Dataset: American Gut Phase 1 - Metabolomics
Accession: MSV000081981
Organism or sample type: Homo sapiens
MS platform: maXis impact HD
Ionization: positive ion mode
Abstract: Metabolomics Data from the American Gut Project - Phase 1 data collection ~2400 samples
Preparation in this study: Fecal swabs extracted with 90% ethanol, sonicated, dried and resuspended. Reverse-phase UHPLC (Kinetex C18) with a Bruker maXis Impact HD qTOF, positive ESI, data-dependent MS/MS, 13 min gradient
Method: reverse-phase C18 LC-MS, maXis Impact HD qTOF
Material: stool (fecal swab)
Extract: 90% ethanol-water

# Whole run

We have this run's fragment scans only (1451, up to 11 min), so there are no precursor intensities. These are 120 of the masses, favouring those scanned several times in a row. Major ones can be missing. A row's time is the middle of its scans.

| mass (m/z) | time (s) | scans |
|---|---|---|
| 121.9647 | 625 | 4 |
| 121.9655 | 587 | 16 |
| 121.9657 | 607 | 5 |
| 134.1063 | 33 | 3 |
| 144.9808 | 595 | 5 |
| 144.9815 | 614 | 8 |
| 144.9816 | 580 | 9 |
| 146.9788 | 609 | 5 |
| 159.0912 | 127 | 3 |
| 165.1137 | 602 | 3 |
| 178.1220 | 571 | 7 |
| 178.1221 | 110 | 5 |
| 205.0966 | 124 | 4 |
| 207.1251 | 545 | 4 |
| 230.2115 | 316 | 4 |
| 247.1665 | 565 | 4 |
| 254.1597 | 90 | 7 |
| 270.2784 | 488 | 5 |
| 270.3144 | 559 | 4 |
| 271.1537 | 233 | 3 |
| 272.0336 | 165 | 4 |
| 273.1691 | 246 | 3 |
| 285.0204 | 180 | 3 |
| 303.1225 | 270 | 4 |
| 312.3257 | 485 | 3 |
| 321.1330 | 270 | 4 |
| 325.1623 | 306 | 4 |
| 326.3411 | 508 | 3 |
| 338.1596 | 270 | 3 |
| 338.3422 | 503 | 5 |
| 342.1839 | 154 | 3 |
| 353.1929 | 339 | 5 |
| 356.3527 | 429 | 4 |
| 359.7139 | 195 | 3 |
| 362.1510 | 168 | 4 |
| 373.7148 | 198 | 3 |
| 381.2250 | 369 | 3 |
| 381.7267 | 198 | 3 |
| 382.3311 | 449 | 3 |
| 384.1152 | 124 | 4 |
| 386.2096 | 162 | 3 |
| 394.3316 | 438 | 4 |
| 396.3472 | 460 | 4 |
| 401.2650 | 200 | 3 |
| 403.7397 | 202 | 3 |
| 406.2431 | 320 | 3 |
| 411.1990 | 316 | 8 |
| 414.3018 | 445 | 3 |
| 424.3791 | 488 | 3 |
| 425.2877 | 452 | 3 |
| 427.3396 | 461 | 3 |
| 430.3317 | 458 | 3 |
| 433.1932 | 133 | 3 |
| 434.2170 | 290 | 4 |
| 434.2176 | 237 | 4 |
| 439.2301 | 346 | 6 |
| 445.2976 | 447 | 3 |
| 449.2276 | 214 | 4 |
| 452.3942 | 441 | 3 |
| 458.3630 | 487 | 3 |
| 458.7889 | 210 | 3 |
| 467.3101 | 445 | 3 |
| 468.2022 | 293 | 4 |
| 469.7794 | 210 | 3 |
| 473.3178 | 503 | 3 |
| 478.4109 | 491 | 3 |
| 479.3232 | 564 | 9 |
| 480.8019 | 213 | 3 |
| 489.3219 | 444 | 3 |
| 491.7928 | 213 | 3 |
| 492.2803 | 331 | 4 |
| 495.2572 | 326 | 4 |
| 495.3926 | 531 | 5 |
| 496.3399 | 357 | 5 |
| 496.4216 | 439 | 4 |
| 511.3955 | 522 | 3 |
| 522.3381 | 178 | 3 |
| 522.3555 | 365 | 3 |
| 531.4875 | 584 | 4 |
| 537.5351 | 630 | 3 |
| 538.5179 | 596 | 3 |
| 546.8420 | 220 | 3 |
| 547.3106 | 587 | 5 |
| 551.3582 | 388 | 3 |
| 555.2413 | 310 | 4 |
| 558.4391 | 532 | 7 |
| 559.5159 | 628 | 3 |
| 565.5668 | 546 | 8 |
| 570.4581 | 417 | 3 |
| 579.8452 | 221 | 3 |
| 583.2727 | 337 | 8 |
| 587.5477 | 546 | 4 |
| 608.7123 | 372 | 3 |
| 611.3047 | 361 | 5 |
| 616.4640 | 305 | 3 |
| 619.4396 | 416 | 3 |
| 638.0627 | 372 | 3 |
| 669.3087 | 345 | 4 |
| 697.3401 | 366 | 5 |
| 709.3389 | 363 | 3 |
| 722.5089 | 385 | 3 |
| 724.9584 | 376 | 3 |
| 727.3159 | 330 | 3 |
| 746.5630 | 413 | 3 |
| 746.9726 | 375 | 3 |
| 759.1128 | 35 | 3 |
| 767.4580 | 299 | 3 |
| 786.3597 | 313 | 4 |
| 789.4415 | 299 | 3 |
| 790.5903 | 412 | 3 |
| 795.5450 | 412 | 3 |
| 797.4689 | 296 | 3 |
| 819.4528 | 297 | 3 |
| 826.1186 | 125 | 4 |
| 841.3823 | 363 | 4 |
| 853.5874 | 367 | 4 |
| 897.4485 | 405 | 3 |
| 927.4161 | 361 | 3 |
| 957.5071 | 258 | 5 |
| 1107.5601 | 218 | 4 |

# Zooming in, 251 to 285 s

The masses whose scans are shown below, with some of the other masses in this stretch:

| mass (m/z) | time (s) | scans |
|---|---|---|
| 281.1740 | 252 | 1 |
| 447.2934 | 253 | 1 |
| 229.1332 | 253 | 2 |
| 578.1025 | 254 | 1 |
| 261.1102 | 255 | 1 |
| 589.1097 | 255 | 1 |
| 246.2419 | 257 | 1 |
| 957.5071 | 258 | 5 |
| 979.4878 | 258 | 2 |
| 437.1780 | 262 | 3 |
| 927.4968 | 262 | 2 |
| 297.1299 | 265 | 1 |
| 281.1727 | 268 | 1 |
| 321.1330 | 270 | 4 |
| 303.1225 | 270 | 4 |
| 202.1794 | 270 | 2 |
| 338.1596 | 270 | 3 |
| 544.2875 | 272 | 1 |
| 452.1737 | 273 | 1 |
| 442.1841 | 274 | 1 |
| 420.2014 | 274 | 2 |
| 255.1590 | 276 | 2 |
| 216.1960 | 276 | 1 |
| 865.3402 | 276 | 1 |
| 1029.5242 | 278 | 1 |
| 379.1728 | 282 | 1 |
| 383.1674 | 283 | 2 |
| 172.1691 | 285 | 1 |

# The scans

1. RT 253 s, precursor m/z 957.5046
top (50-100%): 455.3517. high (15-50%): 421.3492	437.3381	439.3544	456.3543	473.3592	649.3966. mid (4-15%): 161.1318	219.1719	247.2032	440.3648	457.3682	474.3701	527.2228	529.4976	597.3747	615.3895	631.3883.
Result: Likely formula C48H76O19 ([M+H]+, ion C48H77O19+).
Ranked candidates for C48H76O19 [M+H]+:
- CC1OC(OC2C(OC3C(OC4CCC5(C)C(CCC6(C)C5C(=O)C=C5C7CC(C)(C)CC(O)C7(C)CCC56C)C4(C)CO)OC(C(=O)O)C(O)C3O)OC(CO)C(O)C2O)C(O)C(O)C1O (9%)
- CC1OC(OC2C(OC3C(OC4CCC5(C)C(CCC6(C)C5CC=C5C7CC(C)(C)CC(O)C7(C)CC(=O)C56C)C4(C)CO)OC(C(=O)O)C(O)C3O)OC(CO)C(O)C2O)C(O)C(O)C1O (5%)
- CC1OC(OC2C(OC3CCC4(C)C(CCC5(C)C4CC=C4C6CC(C)(C)CCC6(C(=O)OC6OC(CO)C(O)C(O)C6O)C(O)CC45C)C3(C)C)OC(C(=O)O)C(O)C2O)C(O)C(O)C1O (4%)
- something else (82%)
Annotated peaks:
- 649.3966: C29H61O15+
- 631.3883: C29H59O14+
- 615.3895: C36H55O8+
- 597.3747: C36H53O7+
- 529.4976: C36H65O2+
- 474.3701: C30H50O4+•
- 473.3592: C30H49O4+
- 457.3682: C30H49O3+
- 455.3517: C30H47O3+
- 440.3648: C30H48O2+•
- 439.3544: C30H47O2+
- 161.1318: C12H17+

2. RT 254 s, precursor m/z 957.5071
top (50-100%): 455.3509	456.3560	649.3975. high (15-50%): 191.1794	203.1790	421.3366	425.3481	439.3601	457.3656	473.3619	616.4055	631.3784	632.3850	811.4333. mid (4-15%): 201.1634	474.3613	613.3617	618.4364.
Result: Best ion formula, uncertain: C48H77O19+. A better scan would help confirm this.

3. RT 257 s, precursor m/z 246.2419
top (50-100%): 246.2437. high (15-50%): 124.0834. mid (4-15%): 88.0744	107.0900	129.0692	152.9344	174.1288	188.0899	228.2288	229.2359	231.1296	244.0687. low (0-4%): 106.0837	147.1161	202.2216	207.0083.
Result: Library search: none. Formula: undetermined.

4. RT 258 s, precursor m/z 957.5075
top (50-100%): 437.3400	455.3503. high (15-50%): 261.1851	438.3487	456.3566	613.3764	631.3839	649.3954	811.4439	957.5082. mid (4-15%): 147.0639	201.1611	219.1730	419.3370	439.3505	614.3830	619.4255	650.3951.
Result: Likely formula C48H76O19 ([M+H]+, ion C48H77O19+).
Annotated peaks:
- 957.5082: C48H77O19+ (precursor)
- 811.4439: C42H67O15+
- 649.3954: C36H57O10+
- 631.3839: C36H55O9+
- 613.3764: C29H57O13+
- 455.3503: C30H47O3+
- 438.3487: C30H46O2+•
- 437.3400: C30H45O2+
- 419.3370: C23H47O6+
- 261.1851: C17H25O2+
- 219.1730: C15H23O+
- 147.0639: C6H11O4+

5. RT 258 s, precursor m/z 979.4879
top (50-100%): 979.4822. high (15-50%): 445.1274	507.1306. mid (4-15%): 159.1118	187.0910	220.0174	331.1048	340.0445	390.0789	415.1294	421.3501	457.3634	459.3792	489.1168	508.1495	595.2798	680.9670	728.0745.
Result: Appears at about the same time as scan 1, and the two masses fit one molecule, C48H76O19, as [M+H]+ there and [M+Na]+ here. So this ion is probably C48H76NaO19+.
Annotated peaks:
- 979.4822: C48H76NaO19+ (precursor)
- 595.2798: C23H47O17+
- 507.1306: C18H28NaO15+
- 489.1168: C27H21O9+
- 459.3792: C28H52NaO3+
- 457.3634: C28H50NaO3+
- 445.1274: C26H21O7+
- 421.3501: C23H49O6+
- 390.0789: C15H18O12+•

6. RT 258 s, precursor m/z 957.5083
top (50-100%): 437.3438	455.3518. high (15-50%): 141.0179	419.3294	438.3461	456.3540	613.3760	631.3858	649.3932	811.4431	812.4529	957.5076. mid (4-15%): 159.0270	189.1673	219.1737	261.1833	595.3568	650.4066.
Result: Likely formula C48H76O19 ([M+H]+, ion C48H77O19+).
Annotated peaks:
- 957.5076: C48H77O19+ (precursor)
- 812.4529: C42H68O15+•
- 811.4431: C42H67O15+
- 649.3932: C36H57O10+
- 631.3858: C29H59O14+
- 613.3760: C29H57O13+
- 455.3518: C30H47O3+
- 419.3294: C30H43O+
- 261.1833: C17H25O2+
- 219.1737: C15H23O+
- 141.0179: C6H5O4+

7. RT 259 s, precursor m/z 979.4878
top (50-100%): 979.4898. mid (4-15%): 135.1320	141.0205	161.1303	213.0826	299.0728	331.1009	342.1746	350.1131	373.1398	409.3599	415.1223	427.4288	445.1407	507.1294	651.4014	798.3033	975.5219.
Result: Comes out with scan 1, and together they fit one molecule, C48H76O19, as [M+H]+ there and [M+Na]+ here. That would make the ion C48H76NaO19+.

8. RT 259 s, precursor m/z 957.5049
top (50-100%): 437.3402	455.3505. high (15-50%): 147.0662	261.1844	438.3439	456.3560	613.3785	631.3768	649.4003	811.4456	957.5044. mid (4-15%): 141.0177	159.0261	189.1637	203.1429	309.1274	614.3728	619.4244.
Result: Likely formula C48H76O19 ([M+H]+, ion C48H77O19+).
Annotated peaks:
- 957.5044: C48H77O19+ (precursor)
- 811.4456: C42H67O15+
- 649.4003: C29H61O15+
- 613.3785: C29H57O13+
- 455.3505: C30H47O3+
- 437.3402: C30H45O2+
- 309.1274: C23H17O+
- 261.1844: C17H25O2+
- 203.1429: C14H19O+
- 189.1637: C14H21+
- 141.0177: C6H5O4+

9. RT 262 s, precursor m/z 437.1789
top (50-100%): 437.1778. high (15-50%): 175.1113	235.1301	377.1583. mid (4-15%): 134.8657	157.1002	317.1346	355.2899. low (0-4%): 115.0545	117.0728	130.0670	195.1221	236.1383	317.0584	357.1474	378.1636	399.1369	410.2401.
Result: Best ion formula, uncertain: C20H30NaO9+. A better scan would help confirm this.
Annotated peaks:
- 437.1778: C20H30NaO9+ (precursor)
- 377.1583: C20H25O7+
- 317.1346: C16H22NaO5+
- 235.1301: C12H20NaO3+
- 195.1221: C8H19O5+
- 175.1113: C12H15O+
- 157.1002: C12H13+
- 115.0545: C9H7+

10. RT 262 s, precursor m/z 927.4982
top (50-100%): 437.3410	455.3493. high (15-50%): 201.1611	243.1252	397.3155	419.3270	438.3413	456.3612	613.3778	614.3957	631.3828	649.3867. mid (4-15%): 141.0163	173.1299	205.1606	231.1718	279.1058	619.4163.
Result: Best ion formula, uncertain: C47H75O18+. A better scan would help confirm this.
Ranked candidates for C47H74O18 [M+H]+:
- CC1OC(OC2C(OC3C(OC4CCC5(C)C(CCC6(C)C5CC=C5C7CC(C)(CO)CC(=O)C7(C)CCC56C)C4(C)CO)OC(C(=O)O)C(O)C3O)OCC(O)C2O)C(O)C(O)C1O (12%)
- CC1OC(OC2C(OC3C(OC4CCC5(C)C(CCC6(C)C5C(=O)C=C5C7CC(C)(C)CC(O)C7(C)CCC56C)C4(C)CO)OC(C(=O)O)C(O)C3O)OCC(O)C2O)C(O)C(O)C1O (4%)
- something else (84%)
Annotated peaks:
- 631.3828: C36H55O9+
- 619.4163: C36H59O8+
- 613.3778: C29H57O13+
- 455.3493: C30H47O3+
- 437.3410: C30H45O2+
- 279.1058: C11H19O8+

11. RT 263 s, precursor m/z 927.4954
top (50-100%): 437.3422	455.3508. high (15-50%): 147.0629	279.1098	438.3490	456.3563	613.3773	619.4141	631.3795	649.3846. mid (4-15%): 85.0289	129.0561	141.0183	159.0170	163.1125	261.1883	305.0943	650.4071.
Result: Best ion formula, uncertain: C47H75O18+.
Ranked candidates for C47H74O18 [M+H]+:
- CC1OC(OC2C(OC3C(OC4CCC5(C)C(CCC6(C)C5CC=C5C7CC(C)(CO)CC(=O)C7(C)CCC56C)C4(C)CO)OC(C(=O)O)C(O)C3O)OCC(O)C2O)C(O)C(O)C1O (14%)
- CC1OC(OC2C(OC3C(OC4CCC5(C)C(CCC6(C)C5C(=O)C=C5C7CC(C)(C)CC(O)C7(C)CCC56C)C4(C)CO)OC(C(=O)O)C(O)C3O)OCC(O)C2O)C(O)C(O)C1O (5%)
- CC1OC(OC2CC(C)(C)CC3C4=CC(=O)C5C6(C)CCC(OC7OC(C(=O)O)C(O)C(O)C7OC7OCC(O)C(O)C7O)C(C)(CO)C6CCC5(C)C4(C)CCC23C)C(O)C(O)C1O (3%)
- something else (78%)
Annotated peaks:
- 631.3795: C36H55O9+
- 613.3773: C29H57O13+
- 455.3508: C30H47O3+
- 438.3490: C30H46O2+•
- 437.3422: C30H45O2+
- 305.0943: C23H13O+
- 141.0183: C6H5O4+
- 85.0289: C4H5O2+

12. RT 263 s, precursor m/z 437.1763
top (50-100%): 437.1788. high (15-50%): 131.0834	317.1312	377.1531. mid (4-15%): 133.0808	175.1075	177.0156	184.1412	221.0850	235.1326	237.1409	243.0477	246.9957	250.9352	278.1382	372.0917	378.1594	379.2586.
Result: Ion formula C20H30NaO9+; adduct and structure open. A better scan would help confirm this.

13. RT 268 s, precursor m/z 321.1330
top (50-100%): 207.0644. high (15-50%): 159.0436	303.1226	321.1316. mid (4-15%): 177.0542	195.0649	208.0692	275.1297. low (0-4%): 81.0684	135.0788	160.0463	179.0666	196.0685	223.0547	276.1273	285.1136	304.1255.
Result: mycophenolic acid, C17H20O6, [M+H]+, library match (level 2). SMILES COc1c(C)c2c(c(O)c1CC=C(C)CCC(=O)O)C(=O)OC2.
Annotated peaks:
- 321.1316: C17H21O6+ (precursor)
- 303.1226: C17H19O5+ (loss of H2O)
- 207.0644: C11H11O4+
- 195.0649: C10H11O4+
- 177.0542: C10H9O3+
- 159.0436: C10H7O2+

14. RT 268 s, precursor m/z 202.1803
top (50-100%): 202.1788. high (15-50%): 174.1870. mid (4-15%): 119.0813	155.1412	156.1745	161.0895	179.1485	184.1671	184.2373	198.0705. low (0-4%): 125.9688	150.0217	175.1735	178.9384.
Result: Best ion formula, uncertain: C11H24NO2+.

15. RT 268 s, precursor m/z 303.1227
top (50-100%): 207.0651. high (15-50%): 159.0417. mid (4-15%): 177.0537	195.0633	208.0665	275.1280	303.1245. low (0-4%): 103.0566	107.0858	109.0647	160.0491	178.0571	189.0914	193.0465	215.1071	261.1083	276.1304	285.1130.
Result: Appears at about the same time as scan 13, and the two masses fit one molecule, C17H20O6, as [M+H]+ there and [M+H-H2O]+ here. Tentatively mycophenolic acid, COc1c(C)c2c(c(O)c1CC=C(C)CCC(=O)O)C(=O)OC2 (C17H20O6, [M+H-H2O]+). Class: Isocoumarans.
Ranked candidates for C17H20O6 [M+H-H2O]+:
- mycophenolic acid, COc1c(C)c2c(c(O)c1CC=C(C)CCC(=O)O)C(=O)OC2 (61%)
- COc1c(C)c2c(c(O)c1CC=C(C)CCC(=O)O)CC(=O)O2 (3%)
- something else (36%)
Annotated peaks:
- 303.1245: C17H19O5+ (precursor)
- 275.1280: C16H19O4+ (loss of CO)
- 207.0651: C11H11O4+ (loss of C6H8O)
- 177.0537: C10H9O3+

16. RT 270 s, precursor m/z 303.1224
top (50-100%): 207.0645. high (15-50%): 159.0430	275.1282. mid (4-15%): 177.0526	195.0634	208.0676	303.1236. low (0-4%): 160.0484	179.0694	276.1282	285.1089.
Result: Elutes with scan 13, and the two masses fit one molecule, C17H20O6, as [M+H]+ there and [M+H-H2O]+ here. Tentatively mycophenolic acid, COc1c(C)c2c(c(O)c1CC=C(C)CCC(=O)O)C(=O)OC2 (C17H20O6, [M+H-H2O]+). Class: Isocoumarans.
Ranked candidates for C17H20O6 [M+H-H2O]+:
- mycophenolic acid, COc1c(C)c2c(c(O)c1CC=C(C)CCC(=O)O)C(=O)OC2 (62%)
- COc1c(C)c2c(c(O)c1CC=C(C)CCC(=O)O)CC(=O)O2 (3%)
- something else (35%)
Annotated peaks:
- 303.1236: C17H19O5+ (precursor)
- 275.1282: C16H19O4+ (loss of CO)
- 207.0645: C11H11O4+ (loss of C6H8O)
- 159.0430: C10H7O2+

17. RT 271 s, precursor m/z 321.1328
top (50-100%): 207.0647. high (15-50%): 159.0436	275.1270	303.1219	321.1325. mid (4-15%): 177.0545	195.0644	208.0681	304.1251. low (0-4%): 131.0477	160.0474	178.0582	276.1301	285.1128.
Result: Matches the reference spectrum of mycophenolic acid. Formula C17H20O6, ion [M+H]+, structure c1(OC)c(C)c2c(c(O)c1CC=C(C)CCC(=O)O)C(=O)OC2.
Annotated peaks:
- 321.1325: C17H21O6+ (precursor)
- 303.1219: C17H19O5+ (loss of H2O)
- 285.1128: C17H17O4+ (loss of 2 H2O)
- 275.1270: C16H19O4+ (loss of CH2O2)
- 207.0647: C11H11O4+
- 195.0644: C10H11O4+
- 177.0545: C10H9O3+
- 159.0436: C10H7O2+

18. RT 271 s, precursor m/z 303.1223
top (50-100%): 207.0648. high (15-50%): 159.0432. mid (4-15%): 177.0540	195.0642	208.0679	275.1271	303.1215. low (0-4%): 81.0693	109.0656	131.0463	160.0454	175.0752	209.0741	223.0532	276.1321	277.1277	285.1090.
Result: Comes out with scan 13, and the two masses fit one molecule, C17H20O6, as [M+H]+ there and [M+H-H2O]+ here. That would make the ion C17H19O5+.
Annotated peaks:
- 275.1271: C16H19O4+ (loss of CO)
- 207.0648: C11H11O4+ (loss of C6H8O)
- 195.0642: C10H11O4+
- 177.0540: C10H9O3+
- 159.0432: C10H7O2+

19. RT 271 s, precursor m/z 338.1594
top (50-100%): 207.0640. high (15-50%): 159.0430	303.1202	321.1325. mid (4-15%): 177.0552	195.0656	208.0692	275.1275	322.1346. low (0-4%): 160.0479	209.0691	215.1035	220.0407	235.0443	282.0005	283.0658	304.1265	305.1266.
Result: Comes out with scan 13, and together they fit one molecule, C17H20O6, as [M+H]+ there and [M+NH4]+ here. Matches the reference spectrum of mycophenolic acid. Formula C17H20O6, ion [M+NH4]+, structure COc1c(C)c2c(c(O)c1CC=C(C)CCC(=O)O)C(=O)OC2. (Organoheterocyclic compounds > Isocoumarans).
Annotated peaks:
- 321.1325: C17H21O6+ (loss of NH3)
- 275.1275: C16H19O4+ (loss of CH5NO2)
- 207.0640: C11H11O4+
- 195.0656: C10H11O4+
- 177.0552: C10H9O3+
- 159.0430: C10H7O2+

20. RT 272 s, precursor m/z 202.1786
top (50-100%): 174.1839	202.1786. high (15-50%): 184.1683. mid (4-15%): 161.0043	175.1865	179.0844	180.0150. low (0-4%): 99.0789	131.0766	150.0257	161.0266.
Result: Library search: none. Formula: undetermined. Neutral losses: H2O to 184.1683, CO to 174.1839.

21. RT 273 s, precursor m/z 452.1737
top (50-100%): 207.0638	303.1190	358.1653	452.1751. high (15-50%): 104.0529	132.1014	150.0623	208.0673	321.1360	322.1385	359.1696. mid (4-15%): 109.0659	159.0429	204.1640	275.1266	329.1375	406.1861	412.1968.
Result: Tentatively COc1c(C)c2c(c(O)c1CC=C(C)CCC(=O)NC(CCSC)C(=O)O)C(=O)OC2 (C22H29NO7S, [M+H]+).
Ranked candidates for C22H29NO7S [M+H]+:
- COc1c(C)c2c(c(O)c1CC=C(C)CCC(=O)NC(CCSC)C(=O)O)C(=O)OC2 (67%)
- something else (33%)
Annotated peaks:
- 452.1751: C22H30NO7S+ (precursor)
- 406.1861: C21H28NO7+ (loss of CH2S)
- 358.1653: C20H24NO5+ (loss of C2H6O2S)
- 329.1375: C19H21O5+
- 321.1360: C14H25O6S+
- 303.1190: C21H19S+
- 275.1266: C16H19O4+
- 207.0638: C11H11O4+
- 159.0429: C10H7O2+
- 132.1014: C6H14NO2+
- 104.0529: C4H10NS+

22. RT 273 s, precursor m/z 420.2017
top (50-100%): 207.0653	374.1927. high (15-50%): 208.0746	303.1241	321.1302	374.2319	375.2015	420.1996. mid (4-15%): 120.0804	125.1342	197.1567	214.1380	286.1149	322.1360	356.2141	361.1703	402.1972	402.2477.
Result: Best ion formula, uncertain: C22H30NO7+.
Ranked candidates for C22H29NO7 [M+H]+:
- COc1c(C)c2c(c(O)c1CC=C(C)CCC(=O)NC(C(=O)O)C(C)C)C(=O)OC2 (22%)
- COc1c(C)c2c(c(O)c1CC=C(C)CCC(=O)OCN1CCOCC1)C(=O)OC2 (6%)
- something else (72%)
Annotated peaks:
- 420.1996: C22H30NO7+ (precursor)
- 375.2015: C21H29NO5+•
- 303.1241: C20H17NO2+•
- 208.0746: C14H10NO+
- 207.0653: C11H11O4+
- 120.0804: C8H10N+

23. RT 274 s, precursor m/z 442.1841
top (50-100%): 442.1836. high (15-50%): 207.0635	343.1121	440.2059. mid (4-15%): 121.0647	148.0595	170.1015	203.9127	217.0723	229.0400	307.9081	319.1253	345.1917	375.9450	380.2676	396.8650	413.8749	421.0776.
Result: Best ion formula, uncertain: C22H29NNaO7+. This ion alone may not settle the call.

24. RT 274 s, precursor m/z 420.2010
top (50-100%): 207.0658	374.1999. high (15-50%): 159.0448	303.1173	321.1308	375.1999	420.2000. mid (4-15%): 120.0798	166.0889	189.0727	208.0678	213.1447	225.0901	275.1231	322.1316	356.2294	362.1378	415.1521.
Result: Likely formula C22H29NO7 ([M+H]+, ion C22H30NO7+).

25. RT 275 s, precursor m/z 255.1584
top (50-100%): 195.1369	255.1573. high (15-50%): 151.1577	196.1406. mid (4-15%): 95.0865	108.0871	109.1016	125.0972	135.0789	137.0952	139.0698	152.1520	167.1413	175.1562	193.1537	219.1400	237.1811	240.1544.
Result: Best ion formula, uncertain: C14H23O4+. A better scan would help confirm this.
Annotated peaks:
- 255.1573: C14H23O4+ (precursor)
- 195.1369: C12H19O2+ (loss of C2H4O2)
- 137.0952: C9H13O+
- 109.1016: C8H13+

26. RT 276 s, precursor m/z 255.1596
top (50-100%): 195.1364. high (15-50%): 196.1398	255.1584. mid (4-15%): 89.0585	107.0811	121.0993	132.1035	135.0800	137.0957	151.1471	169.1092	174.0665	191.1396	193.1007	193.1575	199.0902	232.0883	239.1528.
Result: Ion formula C14H23O4+; adduct and structure open. A better scan would help confirm this.

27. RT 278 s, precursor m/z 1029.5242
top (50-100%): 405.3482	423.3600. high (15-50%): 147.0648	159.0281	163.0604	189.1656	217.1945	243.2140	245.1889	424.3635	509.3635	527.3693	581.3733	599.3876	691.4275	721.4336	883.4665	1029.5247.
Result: Likely 3-(4'O-Malonyl)Rha(1-2)Gal(1-2)GluA-Soyasaponenol B( NMR), CC1OC(OC2C(OC3C(OC4CCC5(C)C(CCC6(C)C5CC=C5C7CC(C)(C)CC(O)C7(C)CCC56C)C4(C)CO)OC(C(=O)O)C(O)C3O)OC(CO)C(O)C2O)C(O)C(O)C1OC(=O)CC(=O)O or a close isomer (C51H80O21, [M+H]+).
Ranked candidates for C51H80O21 [M+H]+:
- 3-(4'O-Malonyl)Rha(1-2)Gal(1-2)GluA-Soyasaponenol B( NMR), CC1OC(OC2C(OC3C(OC4CCC5(C)C(CCC6(C)C5CC=C5C7CC(C)(C)CC(O)C7(C)CCC56C)C4(C)CO)OC(C(=O)O)C(O)C3O)OC(CO)C(O)C2O)C(O)C(O)C1OC(=O)CC(=O)O (38%)
- Pisumsaponin I, CC1OC(OC2C(OC3C(OC4CCC5(C)C(CCC6(C)C5CC=C5C7CC(C)(C)CC(OC(=O)CC(=O)O)C7(C)CCC56C)C4(C)CO)OC(C(=O)O)C(O)C3O)OC(CO)C(O)C2O)C(O)C(O)C1O (14%)
- something else (48%)
Annotated peaks:
- 1029.5247: C51H81O21+ (precursor)
- 883.4665: C45H71O17+
- 721.4336: C36H65O14+
- 691.4275: C35H63O13+
- 509.3635: C33H49O4+
- 423.3600: C30H47O+
- 245.1889: C17H25O+
- 217.1945: C16H25+
- 163.0604: C6H11O5+
- 159.0281: C6H7O5+
- 147.0648: C6H11O4+

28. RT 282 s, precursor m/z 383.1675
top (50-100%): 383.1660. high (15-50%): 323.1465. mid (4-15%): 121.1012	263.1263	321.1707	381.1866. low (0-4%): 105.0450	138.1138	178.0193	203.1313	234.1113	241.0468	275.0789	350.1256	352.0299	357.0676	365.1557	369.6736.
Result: Best ion formula, uncertain: C17H28NaO8+.

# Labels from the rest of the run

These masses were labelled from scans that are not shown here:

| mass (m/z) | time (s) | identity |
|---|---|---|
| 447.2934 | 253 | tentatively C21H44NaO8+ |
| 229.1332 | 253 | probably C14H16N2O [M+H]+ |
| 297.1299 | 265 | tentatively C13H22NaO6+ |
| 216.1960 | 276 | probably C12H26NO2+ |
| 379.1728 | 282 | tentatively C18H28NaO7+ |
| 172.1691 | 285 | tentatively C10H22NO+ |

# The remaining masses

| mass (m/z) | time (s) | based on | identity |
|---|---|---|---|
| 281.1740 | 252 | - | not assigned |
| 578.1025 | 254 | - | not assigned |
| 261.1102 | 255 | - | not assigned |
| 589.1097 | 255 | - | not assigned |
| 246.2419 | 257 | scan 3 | not assigned |
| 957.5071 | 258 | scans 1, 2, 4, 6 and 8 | probably C48H76O19 [M+H]+ |
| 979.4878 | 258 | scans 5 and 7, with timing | probably [M+Na]+ of the molecule that gives 957.5071 (C48H76O19) |
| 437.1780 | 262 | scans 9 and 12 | tentatively C20H30NaO9+ |
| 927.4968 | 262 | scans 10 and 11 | tentatively C47H75O18+ |
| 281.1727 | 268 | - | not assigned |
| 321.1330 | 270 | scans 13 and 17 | putatively mycophenolic acid, C17H20O6 [M+H]+ |
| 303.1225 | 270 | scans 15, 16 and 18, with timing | probably [M+H-H2O]+ of the molecule that gives 321.1330 (putatively mycophenolic acid) |
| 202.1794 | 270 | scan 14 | tentatively C11H24NO2+ |
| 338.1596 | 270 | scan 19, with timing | probably [M+NH4]+ of the molecule that gives 321.1330 (putatively mycophenolic acid) |
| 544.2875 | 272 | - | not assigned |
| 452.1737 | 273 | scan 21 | tentatively COc1c(C)c2c(c(O)c1CC=C(C)CCC(=O)NC(CCSC)C(=O)O)C(=O)OC2, C22H29NO7S [M+H]+ |
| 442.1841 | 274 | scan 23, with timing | probably [M+Na]+ of the molecule that gives 420.2014 (C22H29NO7) |
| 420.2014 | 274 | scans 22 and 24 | probably C22H29NO7 [M+H]+ |
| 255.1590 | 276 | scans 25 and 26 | tentatively C14H23O4+ |
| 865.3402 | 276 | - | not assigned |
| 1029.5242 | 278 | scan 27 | likely 3-(4'O-Malonyl)Rha(1-2)Gal(1-2)GluA-Soyasaponenol B( NMR) or an isomer, C51H80O21 [M+H]+ |
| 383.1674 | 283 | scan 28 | tentatively C17H28NaO8+ |

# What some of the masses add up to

- At 258 s, 2 masses probably come from one molecule, C48H76O19: 957.5071 [M+H]+ and 979.4878 [M+Na]+.
- At 270 s, 3 masses probably come from one molecule, putatively mycophenolic acid (C17H20O6): 321.1330 [M+H]+, 338.1596 [M+NH4]+ and 303.1225 [M+H-H2O]+.
- At 274 s, 2 masses probably come from one molecule, C22H29NO7: 420.2014 [M+H]+ and 442.1841 [M+Na]+.